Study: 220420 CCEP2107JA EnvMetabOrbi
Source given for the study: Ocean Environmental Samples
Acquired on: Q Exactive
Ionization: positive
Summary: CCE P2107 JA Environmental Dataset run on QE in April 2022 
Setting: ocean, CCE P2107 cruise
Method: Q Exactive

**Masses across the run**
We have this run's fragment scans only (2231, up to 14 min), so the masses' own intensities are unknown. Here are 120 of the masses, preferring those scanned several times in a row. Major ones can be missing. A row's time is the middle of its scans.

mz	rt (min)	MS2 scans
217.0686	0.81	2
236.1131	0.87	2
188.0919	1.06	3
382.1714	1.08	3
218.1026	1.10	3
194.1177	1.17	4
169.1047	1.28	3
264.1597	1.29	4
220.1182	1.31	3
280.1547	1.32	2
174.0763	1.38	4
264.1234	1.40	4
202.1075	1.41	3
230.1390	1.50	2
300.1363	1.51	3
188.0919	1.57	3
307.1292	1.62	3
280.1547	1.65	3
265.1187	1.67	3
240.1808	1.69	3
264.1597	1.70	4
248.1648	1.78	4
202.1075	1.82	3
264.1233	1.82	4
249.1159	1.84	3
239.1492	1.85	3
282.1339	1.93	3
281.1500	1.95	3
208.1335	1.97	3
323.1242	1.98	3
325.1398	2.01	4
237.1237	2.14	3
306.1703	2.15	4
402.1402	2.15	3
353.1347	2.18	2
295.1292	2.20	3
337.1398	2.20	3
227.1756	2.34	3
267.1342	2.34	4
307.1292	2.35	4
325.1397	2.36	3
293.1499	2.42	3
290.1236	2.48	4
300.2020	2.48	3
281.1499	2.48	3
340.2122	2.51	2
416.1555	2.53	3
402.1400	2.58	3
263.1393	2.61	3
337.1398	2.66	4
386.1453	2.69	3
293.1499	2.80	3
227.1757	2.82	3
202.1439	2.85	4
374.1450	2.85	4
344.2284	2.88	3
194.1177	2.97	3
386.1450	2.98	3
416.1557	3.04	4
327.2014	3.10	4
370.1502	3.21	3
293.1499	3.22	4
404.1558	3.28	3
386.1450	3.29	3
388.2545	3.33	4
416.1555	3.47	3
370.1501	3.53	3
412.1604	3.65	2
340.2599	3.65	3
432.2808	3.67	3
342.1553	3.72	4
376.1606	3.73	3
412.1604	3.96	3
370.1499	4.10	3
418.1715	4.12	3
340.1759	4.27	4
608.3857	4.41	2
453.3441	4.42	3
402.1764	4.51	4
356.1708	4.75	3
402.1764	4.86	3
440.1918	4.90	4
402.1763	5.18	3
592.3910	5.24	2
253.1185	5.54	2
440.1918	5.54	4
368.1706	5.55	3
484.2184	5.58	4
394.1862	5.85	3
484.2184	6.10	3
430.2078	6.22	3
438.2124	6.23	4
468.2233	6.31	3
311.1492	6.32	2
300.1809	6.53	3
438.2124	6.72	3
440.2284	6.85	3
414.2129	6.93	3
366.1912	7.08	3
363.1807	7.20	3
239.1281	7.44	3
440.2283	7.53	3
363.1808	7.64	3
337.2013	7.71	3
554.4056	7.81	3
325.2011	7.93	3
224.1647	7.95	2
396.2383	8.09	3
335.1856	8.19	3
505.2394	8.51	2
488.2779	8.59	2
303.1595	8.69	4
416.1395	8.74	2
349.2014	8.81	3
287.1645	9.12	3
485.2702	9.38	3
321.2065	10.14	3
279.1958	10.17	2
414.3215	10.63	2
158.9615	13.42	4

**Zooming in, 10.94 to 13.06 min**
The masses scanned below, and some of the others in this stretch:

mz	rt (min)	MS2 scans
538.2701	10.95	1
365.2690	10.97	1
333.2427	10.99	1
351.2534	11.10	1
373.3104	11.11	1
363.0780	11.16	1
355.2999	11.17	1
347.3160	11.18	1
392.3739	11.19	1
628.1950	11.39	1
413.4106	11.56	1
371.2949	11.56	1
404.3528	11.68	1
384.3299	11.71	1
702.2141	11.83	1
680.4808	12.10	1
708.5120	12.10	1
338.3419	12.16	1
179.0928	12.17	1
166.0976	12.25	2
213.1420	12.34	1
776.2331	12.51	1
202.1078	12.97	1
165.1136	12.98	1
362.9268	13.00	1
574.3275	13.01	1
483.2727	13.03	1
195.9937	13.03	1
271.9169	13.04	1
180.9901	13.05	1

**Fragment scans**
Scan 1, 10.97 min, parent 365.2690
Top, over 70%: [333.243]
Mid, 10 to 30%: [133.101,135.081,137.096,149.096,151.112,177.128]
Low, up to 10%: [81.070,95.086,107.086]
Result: Ion formula C22H37O4+; adduct and structure open. (p = 1.00).
Peak formulas, by exact mass:
- 81.070: C6H9+
- 95.086: C7H11+
- 107.086: C8H11+
- 135.081: C9H11O+
- 137.096: C9H13O+
- 149.096: C10H13O+
- 151.112: C10H15O+
- 177.128: C12H17O+ loss of C10H20O3
- 333.243: C21H33O3+ loss of CH4O

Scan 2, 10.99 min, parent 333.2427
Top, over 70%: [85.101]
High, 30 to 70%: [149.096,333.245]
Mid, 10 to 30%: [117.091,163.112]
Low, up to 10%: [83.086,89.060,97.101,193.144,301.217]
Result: Candidate ion formulas, none certain: C21H33O3+ 0.85. Under C21H33O3+: fragment formulas: 301.217 C20H29O2+, 163.112 C11H15O+, 149.096 C10H13O+, 117.091 C6H13O2+, 97.101 C7H13+, 85.101 C6H13+, 83.086 C6H11+. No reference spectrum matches.

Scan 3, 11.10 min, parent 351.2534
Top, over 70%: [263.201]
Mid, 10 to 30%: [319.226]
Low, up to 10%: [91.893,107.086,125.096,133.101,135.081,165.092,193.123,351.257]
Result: Ion C21H35O4+, likely [M+H]+ of C21H34O4; structure open. (p = 0.86).
Peak formulas, by exact mass:
- 107.086: C8H11+
- 125.096: C8H13O+
- 135.081: C9H11O+
- 165.092: C10H13O2+ loss of C11H22O2
- 193.123: C12H17O2+ loss of C9H18O2
- 263.201: C17H27O2+ loss of C4H8O2
- 319.226: C20H31O3+ loss of CH4O
- 351.257: C21H35O4+ precursor

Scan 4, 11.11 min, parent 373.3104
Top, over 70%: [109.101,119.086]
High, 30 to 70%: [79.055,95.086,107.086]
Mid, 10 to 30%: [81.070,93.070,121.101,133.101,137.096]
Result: Ion formula C25H41O2+; adduct and structure open. (p = 1.00).
Peak formulas, by exact mass:
- 79.055: C6H7+
- 81.070: C6H9+
- 93.070: C7H9+
- 95.086: C7H11+
- 107.086: C8H11+
- 109.101: C8H13+
- 119.086: C9H11+
- 137.096: C9H13O+

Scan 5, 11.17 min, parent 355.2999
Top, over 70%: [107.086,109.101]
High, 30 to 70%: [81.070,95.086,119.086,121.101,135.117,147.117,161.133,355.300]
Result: Ion formula C25H39O+; adduct and structure open. (p = 0.99).
Peak formulas, by exact mass:
- 81.070: C6H9+
- 95.086: C7H11+
- 107.086: C8H11+
- 109.101: C8H13+
- 119.086: C9H11+
- 135.117: C10H15+
- 147.117: C11H15+
- 161.133: C12H17+ loss of C13H22O
- 355.300: C25H39O+ precursor

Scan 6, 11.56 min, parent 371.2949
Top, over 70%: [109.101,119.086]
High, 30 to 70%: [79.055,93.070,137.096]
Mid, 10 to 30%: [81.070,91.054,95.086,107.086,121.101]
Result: Ion formula C25H39O2+; adduct and structure open. (p = 1.00).
Peak formulas, by exact mass:
- 79.055: C6H7+
- 81.070: C6H9+
- 91.054: C7H7+
- 93.070: C7H9+
- 95.086: C7H11+
- 107.086: C8H11+
- 109.101: C8H13+
- 119.086: C9H11+
- 137.096: C9H13O+

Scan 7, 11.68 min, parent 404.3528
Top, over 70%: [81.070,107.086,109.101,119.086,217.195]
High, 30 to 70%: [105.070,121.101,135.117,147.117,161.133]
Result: Ion formula C26H46NO2+; adduct and structure open. (p = 0.99).
Peak formulas, by exact mass:
- 81.070: C6H9+
- 105.070: C8H9+
- 107.086: C8H11+
- 109.101: C8H13+
- 119.086: C9H11+
- 135.117: C10H15+
- 147.117: C11H15+
- 161.133: C12H17+
- 217.195: C16H25+ loss of C10H21NO2

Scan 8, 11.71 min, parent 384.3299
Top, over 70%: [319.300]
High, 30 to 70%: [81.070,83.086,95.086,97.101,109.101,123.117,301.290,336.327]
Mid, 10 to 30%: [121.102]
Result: Ion C23H46NOS+, likely [M+H]+ of C23H45NOS; structure open. (p = 0.85).
Peak formulas, by exact mass:
- 81.070: C6H9+
- 83.086: C6H11+
- 95.086: C7H11+
- 97.101: C7H13+
- 109.101: C8H13+
- 123.117: C9H15+
- 301.290: C22H37+
- 319.300: C22H39O+
- 336.327: C22H42NO+ loss of CH4S

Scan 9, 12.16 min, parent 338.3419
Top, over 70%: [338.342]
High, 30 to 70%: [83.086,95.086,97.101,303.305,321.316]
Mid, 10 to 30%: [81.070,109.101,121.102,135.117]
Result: Lipid FA 22:1 amide (C22H43NO, [M+H]+), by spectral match.
Peak formulas, by exact mass:
- 81.070: C6H9+
- 83.086: C6H11+
- 95.086: C7H11+
- 97.101: C7H13+
- 109.101: C8H13+
- 135.117: C10H15+
- 303.305: C22H39+ loss of H2O + NH3
- 321.316: C22H41O+ loss of NH3
- 338.342: C22H44NO+ precursor

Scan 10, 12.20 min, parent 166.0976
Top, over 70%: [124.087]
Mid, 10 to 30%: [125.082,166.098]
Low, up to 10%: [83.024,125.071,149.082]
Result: Ion C8H12N3O+, likely [M+H]+ of C8H11N3O; structure open. (p = 1.00). Likely class: Organonitrogen compounds.
Candidates for C8H11N3O [M+H]+, with the chance of each:
- N-(2,5-dimethylpyrimidin-4-yl)acetamide, CC(=O)Nc1nc(C)ncc1C (in silico) 0.08
- N-(2,6-dimethylpyrimidin-4-yl)acetamide, CC(=O)Nc1cc(C)nc(C)n1 (in silico) 0.06
- N-(4,6-dimethylpyrimidin-2-yl)acetamide, CC(=O)Nc1nc(C)cc(C)n1 0.06
- none of these 0.80
Peak formulas, by exact mass:
- 124.087: C6H10N3+ loss of C2H2O
- 125.071: C6H9N2O+ loss of C2H3N
- 166.098: C8H12N3O+ precursor

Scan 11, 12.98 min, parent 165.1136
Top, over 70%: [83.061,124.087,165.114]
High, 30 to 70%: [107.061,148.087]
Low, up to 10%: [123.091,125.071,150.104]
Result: Ion formula C8H13N4+; adduct and structure open. (p = 1.00).
Peak formulas, by exact mass:
- 83.061: C4H7N2+ loss of C4H6N2
- 107.061: C6H7N2+ loss of C2H6N2
- 124.087: C6H10N3+ loss of C2H3N
- 148.087: C8H10N3+ loss of NH3
- 165.114: C8H13N4+ precursor

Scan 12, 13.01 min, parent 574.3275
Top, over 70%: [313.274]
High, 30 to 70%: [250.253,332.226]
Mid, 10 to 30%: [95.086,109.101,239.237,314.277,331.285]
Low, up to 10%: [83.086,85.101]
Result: Ion formula C25H52NO11S+; adduct and structure open. (p = 0.99). Likely class: Glycerolipids.
Peak formulas, by exact mass:
- 83.086: C6H11+
- 85.101: C6H13+
- 95.086: C7H11+
- 109.101: C8H13+
- 239.237: C16H31O+
- 250.253: C17H32N+
- 313.274: C19H37O3+
- 331.285: C19H39O4+
- 332.226: C17H34NO3S+

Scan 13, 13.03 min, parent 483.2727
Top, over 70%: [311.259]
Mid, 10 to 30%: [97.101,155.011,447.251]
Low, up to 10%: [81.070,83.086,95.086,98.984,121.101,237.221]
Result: Ion C22H44O9P+, likely [M+H]+ of C22H43O9P; structure open. (p = 0.99). Likely class: Glycerophospholipids.
Peak formulas, by exact mass:
- 83.086: C6H11+
- 97.101: C7H13+
- 98.984: H4O4P+
- 155.011: C3H8O5P+
- 237.221: C16H29O+
- 311.259: C19H35O3+ loss of C3H9O6P
- 447.251: C22H40O7P+ loss of 2 H2O

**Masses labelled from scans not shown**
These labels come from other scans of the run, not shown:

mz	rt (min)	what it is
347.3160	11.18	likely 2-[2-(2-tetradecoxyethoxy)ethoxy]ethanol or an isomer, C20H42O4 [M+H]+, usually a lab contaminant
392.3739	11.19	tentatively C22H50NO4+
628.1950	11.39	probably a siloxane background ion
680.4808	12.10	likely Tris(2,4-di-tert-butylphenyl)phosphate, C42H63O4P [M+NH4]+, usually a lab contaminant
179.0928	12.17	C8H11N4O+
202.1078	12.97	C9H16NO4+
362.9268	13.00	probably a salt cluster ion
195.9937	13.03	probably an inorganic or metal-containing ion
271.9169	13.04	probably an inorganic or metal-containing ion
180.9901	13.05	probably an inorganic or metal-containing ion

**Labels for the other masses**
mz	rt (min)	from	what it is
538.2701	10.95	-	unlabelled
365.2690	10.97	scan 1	C22H37O4+
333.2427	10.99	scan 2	unlabelled
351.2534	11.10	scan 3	probably C21H34O4 [M+H]+
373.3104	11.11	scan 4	C25H41O2+
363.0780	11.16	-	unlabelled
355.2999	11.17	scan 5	C25H39O+
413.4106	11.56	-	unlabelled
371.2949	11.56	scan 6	C25H39O2+
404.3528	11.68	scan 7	C26H46NO2+
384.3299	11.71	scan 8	probably C23H45NOS [M+H]+
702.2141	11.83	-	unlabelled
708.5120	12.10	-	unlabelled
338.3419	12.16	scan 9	putatively FA 22:1 amide, C22H43NO [M+H]+, usually a lab contaminant
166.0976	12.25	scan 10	probably C8H11N3O [M+H]+
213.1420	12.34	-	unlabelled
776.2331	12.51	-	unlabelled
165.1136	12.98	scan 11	C8H13N4+
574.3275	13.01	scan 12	C25H52NO11S+
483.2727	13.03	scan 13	probably C22H43O9P [M+H]+